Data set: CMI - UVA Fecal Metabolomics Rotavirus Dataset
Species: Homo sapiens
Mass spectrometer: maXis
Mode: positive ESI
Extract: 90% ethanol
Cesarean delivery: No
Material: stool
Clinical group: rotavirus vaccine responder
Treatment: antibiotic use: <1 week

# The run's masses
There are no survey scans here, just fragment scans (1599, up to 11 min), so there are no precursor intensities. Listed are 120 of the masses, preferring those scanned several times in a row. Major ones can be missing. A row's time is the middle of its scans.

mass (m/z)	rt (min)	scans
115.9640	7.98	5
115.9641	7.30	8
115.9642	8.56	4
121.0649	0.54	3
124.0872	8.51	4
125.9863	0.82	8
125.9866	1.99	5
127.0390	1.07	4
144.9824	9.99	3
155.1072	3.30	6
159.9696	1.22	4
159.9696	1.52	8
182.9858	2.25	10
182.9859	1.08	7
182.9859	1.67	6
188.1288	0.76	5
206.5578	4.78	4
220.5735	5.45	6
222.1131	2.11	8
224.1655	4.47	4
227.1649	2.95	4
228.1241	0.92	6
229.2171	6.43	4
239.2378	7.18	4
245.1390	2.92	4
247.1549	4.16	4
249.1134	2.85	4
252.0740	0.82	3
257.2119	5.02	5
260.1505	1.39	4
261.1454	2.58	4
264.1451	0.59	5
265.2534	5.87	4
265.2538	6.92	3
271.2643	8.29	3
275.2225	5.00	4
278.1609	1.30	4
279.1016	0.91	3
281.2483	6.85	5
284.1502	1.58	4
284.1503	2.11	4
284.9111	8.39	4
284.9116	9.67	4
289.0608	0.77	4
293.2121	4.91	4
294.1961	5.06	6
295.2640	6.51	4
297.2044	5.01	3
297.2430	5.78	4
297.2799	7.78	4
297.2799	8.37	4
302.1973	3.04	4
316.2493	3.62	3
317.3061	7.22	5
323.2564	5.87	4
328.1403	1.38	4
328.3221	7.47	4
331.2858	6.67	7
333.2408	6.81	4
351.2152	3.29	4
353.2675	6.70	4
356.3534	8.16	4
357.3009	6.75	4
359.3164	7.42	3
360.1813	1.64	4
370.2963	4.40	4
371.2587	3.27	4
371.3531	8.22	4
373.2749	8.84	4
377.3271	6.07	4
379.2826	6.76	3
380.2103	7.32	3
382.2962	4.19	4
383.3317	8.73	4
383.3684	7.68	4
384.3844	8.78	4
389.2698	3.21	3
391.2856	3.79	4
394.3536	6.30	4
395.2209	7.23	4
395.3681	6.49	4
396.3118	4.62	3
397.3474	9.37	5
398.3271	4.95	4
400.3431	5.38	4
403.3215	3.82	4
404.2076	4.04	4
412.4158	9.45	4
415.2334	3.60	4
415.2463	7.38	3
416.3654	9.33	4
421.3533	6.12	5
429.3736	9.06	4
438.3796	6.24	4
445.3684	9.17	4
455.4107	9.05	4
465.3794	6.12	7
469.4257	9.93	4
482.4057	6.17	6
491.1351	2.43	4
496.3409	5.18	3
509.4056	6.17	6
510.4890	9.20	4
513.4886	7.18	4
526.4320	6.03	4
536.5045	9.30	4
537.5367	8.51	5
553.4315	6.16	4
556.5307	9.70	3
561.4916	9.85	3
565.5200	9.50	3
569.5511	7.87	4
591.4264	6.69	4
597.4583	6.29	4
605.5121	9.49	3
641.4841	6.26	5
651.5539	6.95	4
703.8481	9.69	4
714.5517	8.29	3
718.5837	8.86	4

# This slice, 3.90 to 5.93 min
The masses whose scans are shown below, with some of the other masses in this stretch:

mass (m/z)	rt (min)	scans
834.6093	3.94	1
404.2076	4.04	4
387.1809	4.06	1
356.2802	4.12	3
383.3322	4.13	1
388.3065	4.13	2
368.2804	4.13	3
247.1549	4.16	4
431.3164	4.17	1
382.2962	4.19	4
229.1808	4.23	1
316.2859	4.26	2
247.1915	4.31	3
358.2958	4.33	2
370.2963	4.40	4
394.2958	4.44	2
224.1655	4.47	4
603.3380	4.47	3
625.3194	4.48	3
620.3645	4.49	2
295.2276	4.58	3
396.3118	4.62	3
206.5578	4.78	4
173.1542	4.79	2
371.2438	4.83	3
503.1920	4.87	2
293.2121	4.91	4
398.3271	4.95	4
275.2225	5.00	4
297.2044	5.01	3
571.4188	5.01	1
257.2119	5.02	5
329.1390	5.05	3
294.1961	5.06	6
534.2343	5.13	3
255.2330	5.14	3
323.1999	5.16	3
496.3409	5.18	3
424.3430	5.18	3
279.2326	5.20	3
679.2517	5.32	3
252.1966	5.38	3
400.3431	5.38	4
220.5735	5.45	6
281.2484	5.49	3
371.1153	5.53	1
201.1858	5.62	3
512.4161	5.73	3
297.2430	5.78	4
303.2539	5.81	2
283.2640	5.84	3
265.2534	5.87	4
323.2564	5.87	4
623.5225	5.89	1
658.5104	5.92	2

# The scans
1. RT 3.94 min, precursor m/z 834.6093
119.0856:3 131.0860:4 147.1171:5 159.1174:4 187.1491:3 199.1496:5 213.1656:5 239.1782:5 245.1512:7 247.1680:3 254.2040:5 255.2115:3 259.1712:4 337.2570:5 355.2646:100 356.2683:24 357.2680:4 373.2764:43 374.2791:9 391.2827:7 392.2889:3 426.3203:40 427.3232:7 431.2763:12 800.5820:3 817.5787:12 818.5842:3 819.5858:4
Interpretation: Composition C48H84NO10+; not identified further. Confidence 0.97. Likely class: Steroids and steroid derivatives.
Annotated peaks: 426.3203: C24H44NO5+; 373.2764: C27H35N+•; 355.2646: C24H35O2+; 147.1171: C11H15+

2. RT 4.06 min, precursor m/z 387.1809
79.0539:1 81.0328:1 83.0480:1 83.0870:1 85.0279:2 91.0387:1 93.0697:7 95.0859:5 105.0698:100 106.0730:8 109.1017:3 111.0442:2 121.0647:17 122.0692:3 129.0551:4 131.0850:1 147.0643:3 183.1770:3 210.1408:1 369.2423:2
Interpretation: C22H27O6+; most likely C22H26O6 as [M+H]+. No structure assigned. Confidence 0.90.
Chance of each structure for C22H26O6 [M+H]+: Cc1ccc(C2OC3COC(c4ccc(C)cc4)OC3C(C(O)CO)O2)cc1, p=0.51; Cc1ccc(C2OCC(C3OC(c4ccc(C)cc4)OC3C(O)CO)O2)cc1, p=0.05; Cc1ccc(C2OCC(C(O)C(O)C3COC(c4ccc(C)cc4)O3)O2)cc1, p=0.04; not listed, p=0.40
Annotated peaks: 129.0551: C6H9O3+; 121.0647: C8H9O+; 105.0698: C8H9+; 95.0859: C7H11+; 93.0697: C7H9+

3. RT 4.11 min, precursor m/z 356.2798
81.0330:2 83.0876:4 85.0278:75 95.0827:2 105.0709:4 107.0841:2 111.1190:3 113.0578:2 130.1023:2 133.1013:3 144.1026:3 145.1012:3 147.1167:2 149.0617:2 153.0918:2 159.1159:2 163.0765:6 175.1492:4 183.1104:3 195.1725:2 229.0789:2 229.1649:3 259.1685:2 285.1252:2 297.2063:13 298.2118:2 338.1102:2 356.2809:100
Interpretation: CAR 13:1, C20H37NO4, [M+H]+; acylcarnitine by its class-specific fragments.
Annotated peaks: 356.2809: C20H38NO4+ (precursor); 297.2063: C17H29O4+ (C3H9N lost); 175.1492: C13H19+; 163.0765: C10H11O2+; 144.1026: C7H14NO2+; 133.1013: C10H13+; 105.0709: C8H9+; 85.0278: C4H5O2+

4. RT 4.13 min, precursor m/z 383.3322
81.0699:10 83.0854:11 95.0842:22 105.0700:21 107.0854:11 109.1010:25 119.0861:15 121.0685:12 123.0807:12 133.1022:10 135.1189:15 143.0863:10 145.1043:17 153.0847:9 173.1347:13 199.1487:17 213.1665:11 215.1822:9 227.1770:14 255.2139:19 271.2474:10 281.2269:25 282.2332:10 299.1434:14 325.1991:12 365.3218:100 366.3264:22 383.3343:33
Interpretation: Composition C27H43O+; not identified further. Confidence 1.00. Likely class: Steroids and steroid derivatives.
Chance of each structure: 7-dehydrodesmosterol, CC(C)=CCCC(C)C1CCC2C3=CC=C4CC(O)CCC4(C)C3CCC21C as [M+H]+, p=0.25; C=C(C)CC=CC(C)C1CCC2C3CC=C4CC(O)CCC4(C)C3CCC12C as [M+H]+, p=0.09; alfacalcidol, C=C1C(=CC=C2CCCC3(C)C2CCC3C(C)CCCC(C)C)CC(O)CC1O as [M+H-H2O]+, p=0.05; cholesta-5,7-dien-3beta,24S-diol, CC(C)C(O)CCC(C)C1CCC2C3=CC=C4CC(O)CCC4(C)C3CCC21C as [M+H-H2O]+, p=0.03; not listed, p=0.58
Annotated peaks: 383.3343: C27H43O+ (precursor); 365.3218: C27H41+ (H2O lost); 281.2269: C21H29+; 199.1487: C15H19+; 143.0863: C11H11+; 133.1022: C10H13+; 123.0807: C8H11O+; 119.0861: C9H11+; 109.1010: C8H13+; 107.0854: C8H11+; 105.0700: C8H9+; 83.0854: C6H11+; 81.0699: C6H9+

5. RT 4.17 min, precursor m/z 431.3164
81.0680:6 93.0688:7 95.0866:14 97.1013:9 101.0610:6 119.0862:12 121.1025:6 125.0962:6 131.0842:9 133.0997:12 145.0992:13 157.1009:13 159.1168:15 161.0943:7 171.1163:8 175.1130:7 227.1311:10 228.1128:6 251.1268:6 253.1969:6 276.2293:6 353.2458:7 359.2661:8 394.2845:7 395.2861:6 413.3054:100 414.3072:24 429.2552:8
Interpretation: Composition C27H43O4+; not identified further. Confidence 1.00.
Annotated peaks: 413.3054: C27H41O3+ (H2O lost); 171.1163: C13H15+; 159.1168: C12H15+; 157.1009: C12H13+; 125.0962: C8H13O+; 119.0862: C9H11+; 97.1013: C7H13+

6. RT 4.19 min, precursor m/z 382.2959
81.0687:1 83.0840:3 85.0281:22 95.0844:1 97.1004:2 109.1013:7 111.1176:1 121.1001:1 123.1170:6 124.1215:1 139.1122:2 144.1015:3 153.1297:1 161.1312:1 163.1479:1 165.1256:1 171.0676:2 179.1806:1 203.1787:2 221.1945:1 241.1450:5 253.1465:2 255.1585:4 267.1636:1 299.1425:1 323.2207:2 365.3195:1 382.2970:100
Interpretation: CAR 15:2, C22H39NO4, [M+H]+; acylcarnitine by its class-specific fragments. Double-bond position and branching are not determined.
Annotated peaks: 382.2970: C22H40NO4+ (precursor); 323.2207: C19H31O4+ (C3H9N lost); 255.1585: C14H23O4+; 203.1787: C15H23+; 144.1015: C7H14NO2+; 139.1122: C9H15O+; 123.1170: C9H15+; 109.1013: C8H13+; 97.1004: C7H13+; 85.0281: C4H5O2+

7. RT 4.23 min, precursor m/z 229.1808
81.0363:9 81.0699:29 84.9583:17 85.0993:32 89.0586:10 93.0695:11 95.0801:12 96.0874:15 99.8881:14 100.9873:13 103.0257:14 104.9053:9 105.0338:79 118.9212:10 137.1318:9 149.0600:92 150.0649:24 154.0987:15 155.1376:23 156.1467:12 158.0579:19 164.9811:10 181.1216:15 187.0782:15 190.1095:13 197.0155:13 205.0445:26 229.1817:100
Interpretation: By mass alone: 81.0699 C6H9+. No formula scored well. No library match.

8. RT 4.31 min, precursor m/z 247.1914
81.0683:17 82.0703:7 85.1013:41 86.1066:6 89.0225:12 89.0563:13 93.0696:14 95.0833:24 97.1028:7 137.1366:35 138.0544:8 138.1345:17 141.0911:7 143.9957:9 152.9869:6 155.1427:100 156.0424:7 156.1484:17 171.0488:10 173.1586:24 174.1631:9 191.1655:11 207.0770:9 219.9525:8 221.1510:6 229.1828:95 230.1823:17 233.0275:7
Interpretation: Tentatively the lipid MG 10:0 (C13H26O4, [M+H]+).

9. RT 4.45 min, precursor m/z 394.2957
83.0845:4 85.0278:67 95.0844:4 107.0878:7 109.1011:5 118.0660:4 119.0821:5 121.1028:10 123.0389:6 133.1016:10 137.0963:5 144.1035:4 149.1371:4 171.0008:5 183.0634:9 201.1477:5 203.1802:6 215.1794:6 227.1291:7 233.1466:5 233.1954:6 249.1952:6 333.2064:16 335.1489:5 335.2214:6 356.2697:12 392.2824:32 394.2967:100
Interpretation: Lipid: CAR 16:3 (C23H39NO4, [M+H]+). The chain is known only by its carbons and double bonds.
Annotated peaks: 394.2967: C23H40NO4+ (precursor); 335.2214: C20H31O4+ (C3H9N lost); 227.1291: C12H19O4+; 215.1794: C16H23+; 203.1802: C15H23+; 137.0963: C9H13O+; 133.1016: C10H13+; 118.0660: C8H8N+; 109.1011: C8H13+; 85.0278: C4H5O2+

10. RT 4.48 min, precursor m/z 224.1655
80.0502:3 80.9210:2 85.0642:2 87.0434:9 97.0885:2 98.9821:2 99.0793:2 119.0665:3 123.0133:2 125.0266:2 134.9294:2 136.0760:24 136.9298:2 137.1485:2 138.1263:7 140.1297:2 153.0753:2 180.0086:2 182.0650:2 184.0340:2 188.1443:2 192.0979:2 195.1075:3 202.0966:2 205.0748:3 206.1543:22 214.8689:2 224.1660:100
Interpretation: Composition C13H22NO2+; not identified further. Confidence 0.96.
Annotated peaks: 224.1660: C13H22NO2+ (precursor); 206.1543: C13H20NO+ (H2O lost); 188.1443: C13H18N+ (2 H2O lost); 136.0760: C8H10NO+ (C5H12O lost); 87.0434: C4H7O2+; 85.0642: C5H9O+; 80.0502: C5H6N+

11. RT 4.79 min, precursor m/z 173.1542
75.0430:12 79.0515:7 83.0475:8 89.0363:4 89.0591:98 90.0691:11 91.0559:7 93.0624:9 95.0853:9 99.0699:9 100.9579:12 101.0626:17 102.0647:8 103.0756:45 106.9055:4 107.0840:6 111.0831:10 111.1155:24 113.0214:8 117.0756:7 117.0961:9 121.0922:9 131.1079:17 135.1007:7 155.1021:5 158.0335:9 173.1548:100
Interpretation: C10H21O2+; most likely C10H20O2 as [M+H]+. No structure assigned. Confidence 1.00.
Chance of each structure for C10H20O2 [M+H]+: Methyl nonanoate, CCCCCCCCC(=O)OC, p=0.34; Capric acid, CCCCCCCCCC(=O)O, p=0.08; not listed, p=0.58
Annotated peaks: 173.1548: C10H21O2+ (precursor); 103.0756: C5H11O2+ (C5H10 lost); 95.0853: C7H11+

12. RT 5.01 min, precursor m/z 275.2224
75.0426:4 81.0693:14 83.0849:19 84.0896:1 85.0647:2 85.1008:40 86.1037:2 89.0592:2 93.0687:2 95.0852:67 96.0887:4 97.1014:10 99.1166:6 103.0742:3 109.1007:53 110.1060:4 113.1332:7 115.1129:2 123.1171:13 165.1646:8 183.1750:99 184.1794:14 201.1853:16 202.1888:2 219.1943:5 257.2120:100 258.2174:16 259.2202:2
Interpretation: Lipid MG 12:0 (C15H30O4, [M+H]+); chains and positions are not fixed. Confidence 0.90.
Annotated peaks: 257.2120: C15H29O3+ (H2O lost); 201.1853: C12H25O2+ (C3H6O2 lost); 183.1750: C12H23O+ (C3H8O3 lost); 165.1646: C12H21+; 123.1171: C9H15+; 113.1332: C8H17+; 109.1007: C8H13+; 99.1166: C7H15+; 97.1014: C7H13+; 95.0852: C7H11+; 85.1008: C6H13+; 83.0849: C6H11+; 81.0693: C6H9+

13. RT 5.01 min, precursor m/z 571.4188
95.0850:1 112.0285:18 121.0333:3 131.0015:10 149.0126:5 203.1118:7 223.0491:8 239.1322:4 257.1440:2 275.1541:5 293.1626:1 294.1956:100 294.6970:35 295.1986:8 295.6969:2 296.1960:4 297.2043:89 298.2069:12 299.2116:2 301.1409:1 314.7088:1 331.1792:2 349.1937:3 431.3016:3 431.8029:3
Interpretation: Elutes with scan 12, and together they fit one molecule, C15H30O4, as [M+H]+ there and [2M+Na]+ here. So this ion is probably C30H60NaO8+.
Annotated peaks: 297.2043: C15H30NaO4+

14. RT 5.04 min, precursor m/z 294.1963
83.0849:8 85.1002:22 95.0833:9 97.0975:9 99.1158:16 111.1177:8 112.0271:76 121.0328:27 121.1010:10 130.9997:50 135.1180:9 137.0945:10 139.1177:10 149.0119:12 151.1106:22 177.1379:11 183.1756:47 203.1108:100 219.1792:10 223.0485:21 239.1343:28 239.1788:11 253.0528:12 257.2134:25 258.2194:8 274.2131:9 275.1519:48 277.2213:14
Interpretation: By mass alone: 121.1010 C9H13+, 111.1177 C8H15+, 83.0849 C6H11+. No formula scored well. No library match.

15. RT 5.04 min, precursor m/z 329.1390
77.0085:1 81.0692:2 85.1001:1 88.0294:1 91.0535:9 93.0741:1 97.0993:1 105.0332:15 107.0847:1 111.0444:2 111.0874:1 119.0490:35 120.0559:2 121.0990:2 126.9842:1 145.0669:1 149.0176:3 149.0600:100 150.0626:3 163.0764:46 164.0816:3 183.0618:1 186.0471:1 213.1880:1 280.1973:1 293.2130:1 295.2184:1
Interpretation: C19H21O5+; most likely C19H20O5 as [M+H]+. No structure assigned. This scan alone may not settle the call. Confidence 0.90.
Annotated peaks: 163.0764: C10H11O2+; 149.0600: C9H9O2+; 119.0490: C8H7O+; 105.0332: C7H5O+; 91.0535: C7H7+

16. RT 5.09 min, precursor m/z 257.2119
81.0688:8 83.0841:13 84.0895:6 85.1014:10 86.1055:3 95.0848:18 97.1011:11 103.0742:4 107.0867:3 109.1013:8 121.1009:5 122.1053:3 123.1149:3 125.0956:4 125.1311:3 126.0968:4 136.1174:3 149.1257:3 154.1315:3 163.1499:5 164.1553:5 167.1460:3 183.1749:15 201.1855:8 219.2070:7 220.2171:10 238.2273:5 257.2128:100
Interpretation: Appears at about the same time as scan 12, and the two masses fit one molecule, C15H30O4, as [M+H]+ there and [M+H-H2O]+ here. The ion is then C15H29O3+.

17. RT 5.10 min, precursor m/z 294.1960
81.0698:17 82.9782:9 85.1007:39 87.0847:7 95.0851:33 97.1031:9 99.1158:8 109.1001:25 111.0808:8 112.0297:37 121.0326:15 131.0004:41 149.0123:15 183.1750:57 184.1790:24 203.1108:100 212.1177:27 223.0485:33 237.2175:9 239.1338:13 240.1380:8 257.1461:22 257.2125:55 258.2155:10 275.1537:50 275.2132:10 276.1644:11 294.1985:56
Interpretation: By mass alone: 95.0851 C7H11+, 85.1007 C6H13+, 81.0698 C6H9+. No formula scored well. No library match.

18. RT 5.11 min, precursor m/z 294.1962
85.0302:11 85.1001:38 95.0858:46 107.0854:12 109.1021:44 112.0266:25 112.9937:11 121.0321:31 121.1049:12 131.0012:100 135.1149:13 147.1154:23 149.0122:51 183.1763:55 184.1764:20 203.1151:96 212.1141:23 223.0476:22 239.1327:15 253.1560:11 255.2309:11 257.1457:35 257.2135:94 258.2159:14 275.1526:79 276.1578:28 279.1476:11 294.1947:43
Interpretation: By mass alone: 109.1021 C8H13+, 107.0854 C8H11+, 95.0858 C7H11+. No formula scored well. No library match.

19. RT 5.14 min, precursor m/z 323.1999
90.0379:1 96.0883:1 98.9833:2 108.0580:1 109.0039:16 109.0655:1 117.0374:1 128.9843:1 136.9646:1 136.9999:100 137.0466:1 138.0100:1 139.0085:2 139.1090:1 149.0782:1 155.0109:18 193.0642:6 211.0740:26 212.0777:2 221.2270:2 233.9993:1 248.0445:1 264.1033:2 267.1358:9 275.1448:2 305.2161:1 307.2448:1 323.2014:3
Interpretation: Likely butyl 3-dibutoxyphosphorylpropanoate, CCCCOC(=O)CCP(=O)(OCCCC)OCCCC (C15H31O5P, [M+H]+). Confidence 0.72. Likely class: Organic phosphonic acids and derivatives.
Chance of each structure for C15H31O5P [M+H]+: butyl 3-dibutoxyphosphorylpropanoate, CCCCOC(=O)CCP(=O)(OCCCC)OCCCC, p=0.72; not listed, p=0.28
Annotated peaks: 323.2014: C15H32O5P+ (precursor); 267.1358: C11H24O5P+ (C4H8 lost); 211.0740: C7H16O5P+; 155.0109: C3H8O5P+; 136.9999: C3H6O4P+

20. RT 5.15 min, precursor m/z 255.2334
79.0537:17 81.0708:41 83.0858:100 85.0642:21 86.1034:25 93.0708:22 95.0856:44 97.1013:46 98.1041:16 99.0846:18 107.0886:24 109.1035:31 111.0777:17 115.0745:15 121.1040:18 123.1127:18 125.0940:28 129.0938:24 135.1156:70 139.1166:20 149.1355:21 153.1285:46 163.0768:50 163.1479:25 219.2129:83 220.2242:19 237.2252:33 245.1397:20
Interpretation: Composition C16H31O2+; not identified further. This scan alone may not settle the call.

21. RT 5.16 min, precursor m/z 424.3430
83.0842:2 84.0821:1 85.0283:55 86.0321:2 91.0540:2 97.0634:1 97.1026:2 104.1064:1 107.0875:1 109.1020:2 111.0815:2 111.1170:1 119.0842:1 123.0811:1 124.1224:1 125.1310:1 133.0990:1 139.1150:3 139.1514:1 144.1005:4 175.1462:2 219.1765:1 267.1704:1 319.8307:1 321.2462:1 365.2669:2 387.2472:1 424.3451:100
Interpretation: Composition C25H46NO4+; not identified further. This scan alone may not settle the call. Confidence 0.96.
Annotated peaks: 424.3451: C25H46NO4+ (precursor); 85.0283: C4H5O2+

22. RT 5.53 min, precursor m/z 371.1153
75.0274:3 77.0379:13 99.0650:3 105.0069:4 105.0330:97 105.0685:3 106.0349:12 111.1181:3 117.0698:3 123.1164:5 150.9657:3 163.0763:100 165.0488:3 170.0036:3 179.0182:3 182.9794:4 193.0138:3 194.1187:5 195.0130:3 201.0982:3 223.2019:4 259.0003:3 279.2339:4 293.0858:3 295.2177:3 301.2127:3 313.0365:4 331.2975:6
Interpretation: Ion formula probably C20H19O7+. This scan alone may not settle the call. Confidence 0.73.
Annotated peaks: 163.0763: C10H11O2+; 105.0330: C7H5O+; 77.0379: C6H5+

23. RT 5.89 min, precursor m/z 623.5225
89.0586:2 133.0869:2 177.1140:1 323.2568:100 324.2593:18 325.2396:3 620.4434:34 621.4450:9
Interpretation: Composition C36H72NaO6+; not identified further. Confidence 0.97. Likely class: Fatty Acyls.

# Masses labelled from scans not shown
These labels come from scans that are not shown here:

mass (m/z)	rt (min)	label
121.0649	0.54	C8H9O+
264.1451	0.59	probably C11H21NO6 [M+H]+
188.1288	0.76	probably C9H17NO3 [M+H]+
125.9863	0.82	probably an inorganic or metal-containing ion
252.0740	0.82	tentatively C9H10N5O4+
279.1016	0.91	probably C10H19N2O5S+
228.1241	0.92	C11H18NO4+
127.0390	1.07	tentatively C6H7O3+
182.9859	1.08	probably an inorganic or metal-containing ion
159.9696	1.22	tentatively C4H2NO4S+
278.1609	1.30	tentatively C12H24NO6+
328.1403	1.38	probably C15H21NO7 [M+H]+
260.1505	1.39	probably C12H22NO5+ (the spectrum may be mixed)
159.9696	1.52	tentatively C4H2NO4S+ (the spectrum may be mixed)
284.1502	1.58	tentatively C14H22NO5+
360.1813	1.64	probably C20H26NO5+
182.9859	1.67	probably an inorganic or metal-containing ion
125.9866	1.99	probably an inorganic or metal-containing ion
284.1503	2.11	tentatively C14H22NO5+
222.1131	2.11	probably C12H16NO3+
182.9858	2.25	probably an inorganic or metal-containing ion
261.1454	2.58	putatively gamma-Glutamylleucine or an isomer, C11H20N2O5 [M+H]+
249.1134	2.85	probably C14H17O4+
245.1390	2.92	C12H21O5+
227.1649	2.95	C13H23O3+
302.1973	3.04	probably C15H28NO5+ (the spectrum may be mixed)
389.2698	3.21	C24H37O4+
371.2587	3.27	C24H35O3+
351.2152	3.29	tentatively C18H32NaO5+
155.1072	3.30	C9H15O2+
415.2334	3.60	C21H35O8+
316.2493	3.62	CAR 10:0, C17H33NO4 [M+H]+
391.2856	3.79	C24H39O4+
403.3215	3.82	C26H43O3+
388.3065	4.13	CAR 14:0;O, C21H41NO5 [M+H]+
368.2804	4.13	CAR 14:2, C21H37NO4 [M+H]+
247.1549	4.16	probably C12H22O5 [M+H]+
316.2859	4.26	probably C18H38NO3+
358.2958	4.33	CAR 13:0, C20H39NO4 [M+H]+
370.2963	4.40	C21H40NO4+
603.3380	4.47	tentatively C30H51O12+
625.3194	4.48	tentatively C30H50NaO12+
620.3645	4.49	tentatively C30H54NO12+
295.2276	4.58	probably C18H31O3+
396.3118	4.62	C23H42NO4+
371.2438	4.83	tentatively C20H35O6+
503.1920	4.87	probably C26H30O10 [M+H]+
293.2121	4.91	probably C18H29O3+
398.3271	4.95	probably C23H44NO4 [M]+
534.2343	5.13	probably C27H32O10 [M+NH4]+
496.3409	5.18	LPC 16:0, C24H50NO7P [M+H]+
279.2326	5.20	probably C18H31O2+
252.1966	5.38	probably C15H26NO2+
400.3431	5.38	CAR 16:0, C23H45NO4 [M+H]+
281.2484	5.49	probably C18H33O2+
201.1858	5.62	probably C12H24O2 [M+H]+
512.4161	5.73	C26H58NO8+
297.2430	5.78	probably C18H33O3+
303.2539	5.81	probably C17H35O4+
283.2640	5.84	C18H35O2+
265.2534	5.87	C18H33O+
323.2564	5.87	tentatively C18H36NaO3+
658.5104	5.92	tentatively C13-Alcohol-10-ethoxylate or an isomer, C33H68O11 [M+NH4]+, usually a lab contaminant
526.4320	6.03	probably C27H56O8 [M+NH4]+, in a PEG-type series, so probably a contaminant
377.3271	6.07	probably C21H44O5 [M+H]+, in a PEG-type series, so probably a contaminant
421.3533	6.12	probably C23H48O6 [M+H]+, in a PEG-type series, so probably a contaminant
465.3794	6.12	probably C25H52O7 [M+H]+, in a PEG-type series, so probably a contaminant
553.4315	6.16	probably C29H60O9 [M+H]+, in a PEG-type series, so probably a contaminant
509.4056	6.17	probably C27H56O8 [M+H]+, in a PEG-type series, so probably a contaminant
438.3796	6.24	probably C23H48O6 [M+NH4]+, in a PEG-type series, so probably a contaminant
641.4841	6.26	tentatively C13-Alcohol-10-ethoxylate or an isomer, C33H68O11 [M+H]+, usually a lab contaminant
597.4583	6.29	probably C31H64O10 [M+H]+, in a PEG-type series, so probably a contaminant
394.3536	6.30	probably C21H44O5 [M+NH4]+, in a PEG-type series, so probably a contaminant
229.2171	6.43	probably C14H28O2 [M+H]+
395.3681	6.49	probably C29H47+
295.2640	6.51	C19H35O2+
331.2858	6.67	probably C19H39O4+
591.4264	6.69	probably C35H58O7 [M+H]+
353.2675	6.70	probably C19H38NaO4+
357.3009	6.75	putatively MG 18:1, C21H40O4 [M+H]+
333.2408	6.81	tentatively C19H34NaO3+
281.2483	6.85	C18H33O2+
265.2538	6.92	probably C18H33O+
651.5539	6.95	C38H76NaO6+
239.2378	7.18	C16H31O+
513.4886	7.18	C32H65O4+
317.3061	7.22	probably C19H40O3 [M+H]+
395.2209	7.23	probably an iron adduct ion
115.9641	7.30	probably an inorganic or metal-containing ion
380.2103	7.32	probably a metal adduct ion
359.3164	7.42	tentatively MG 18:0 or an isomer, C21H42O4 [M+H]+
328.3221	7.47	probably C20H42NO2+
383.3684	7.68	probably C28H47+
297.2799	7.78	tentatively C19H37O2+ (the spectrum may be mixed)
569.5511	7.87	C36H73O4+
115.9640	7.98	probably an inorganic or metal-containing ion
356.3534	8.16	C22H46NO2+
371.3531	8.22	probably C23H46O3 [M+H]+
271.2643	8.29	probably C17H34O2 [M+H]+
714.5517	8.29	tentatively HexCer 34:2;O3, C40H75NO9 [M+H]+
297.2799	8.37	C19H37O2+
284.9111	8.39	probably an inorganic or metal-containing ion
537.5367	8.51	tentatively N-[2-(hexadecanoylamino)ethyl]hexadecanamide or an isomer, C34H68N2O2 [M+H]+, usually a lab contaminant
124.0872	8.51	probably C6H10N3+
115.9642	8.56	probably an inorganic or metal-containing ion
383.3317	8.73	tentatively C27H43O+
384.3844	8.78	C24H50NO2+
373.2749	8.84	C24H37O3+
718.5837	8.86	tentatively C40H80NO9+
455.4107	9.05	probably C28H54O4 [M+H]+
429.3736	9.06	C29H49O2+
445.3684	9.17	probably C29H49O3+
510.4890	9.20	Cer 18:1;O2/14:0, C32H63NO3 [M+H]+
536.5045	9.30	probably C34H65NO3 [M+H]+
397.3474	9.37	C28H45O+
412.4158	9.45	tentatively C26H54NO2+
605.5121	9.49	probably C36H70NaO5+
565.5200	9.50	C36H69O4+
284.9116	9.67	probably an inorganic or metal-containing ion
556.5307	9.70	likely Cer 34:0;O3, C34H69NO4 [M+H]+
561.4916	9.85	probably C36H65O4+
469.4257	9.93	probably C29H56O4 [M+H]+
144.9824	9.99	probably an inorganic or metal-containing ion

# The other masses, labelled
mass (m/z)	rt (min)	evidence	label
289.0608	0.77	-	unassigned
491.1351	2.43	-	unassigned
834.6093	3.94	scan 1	C48H84NO10+
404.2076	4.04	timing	probably [M+NH4]+ of the molecule that gives 387.1809 (C22H26O6)
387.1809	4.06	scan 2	probably C22H26O6 [M+H]+
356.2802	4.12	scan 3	CAR 13:1, C20H37NO4 [M+H]+
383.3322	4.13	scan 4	C27H43O+
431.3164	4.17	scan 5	C27H43O4+
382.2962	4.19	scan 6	CAR 15:2, C22H39NO4 [M+H]+
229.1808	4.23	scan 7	unassigned
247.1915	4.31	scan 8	tentatively MG 10:0, C13H26O4 [M+H]+
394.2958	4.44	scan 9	CAR 16:3, C23H39NO4 [M+H]+
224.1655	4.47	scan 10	C13H22NO2+
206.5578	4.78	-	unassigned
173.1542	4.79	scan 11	probably C10H20O2 [M+H]+
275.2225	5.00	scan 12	MG 12:0, C15H30O4 [M+H]+
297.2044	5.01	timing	probably [M+Na]+ of the molecule that gives 275.2225 (MG 12:0)
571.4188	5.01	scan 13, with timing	probably [2M+Na]+ of the molecule that gives 275.2225 (MG 12:0)
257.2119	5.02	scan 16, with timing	probably [M+H-H2O]+ of the molecule that gives 275.2225 (MG 12:0)
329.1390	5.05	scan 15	probably C19H20O5 [M+H]+
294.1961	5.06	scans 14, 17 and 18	unassigned
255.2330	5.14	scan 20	probably C16H31O2+
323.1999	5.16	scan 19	likely butyl 3-dibutoxyphosphorylpropanoate, C15H31O5P [M+H]+, usually a lab contaminant
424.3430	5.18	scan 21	probably C25H46NO4+
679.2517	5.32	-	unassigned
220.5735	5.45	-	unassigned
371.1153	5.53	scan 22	tentatively C20H19O7+
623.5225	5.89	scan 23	C36H72NaO6+
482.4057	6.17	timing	probably [M+NH4]+ of the molecule that gives 465.3794 (C25H52O7), in a PEG-type series, so probably a contaminant
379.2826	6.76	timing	probably [M+Na]+ of the molecule that gives 357.3009 (putatively MG 18:1)
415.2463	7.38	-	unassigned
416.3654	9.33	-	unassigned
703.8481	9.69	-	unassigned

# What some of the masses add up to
- At 4.06 min, 2 masses probably come from one molecule, C22H26O6: 387.1809 [M+H]+ and 404.2076 [M+NH4]+.
- At 5.00 min, 4 masses probably come from one molecule, MG 12:0 (C15H30O4): 275.2225 [M+H]+, 297.2044 [M+Na]+, 257.2119 [M+H-H2O]+ and 571.4188 [2M+Na]+.
- At 6.12 min, 2 masses probably come from one molecule, C25H52O7, in a PEG-type series, so probably a contaminant: 465.3794 [M+H]+ and 482.4057 [M+NH4]+.
- At 6.75 min, 2 masses probably come from one molecule, putatively MG 18:1 (C21H40O4): 357.3009 [M+H]+ and 379.2826 [M+Na]+.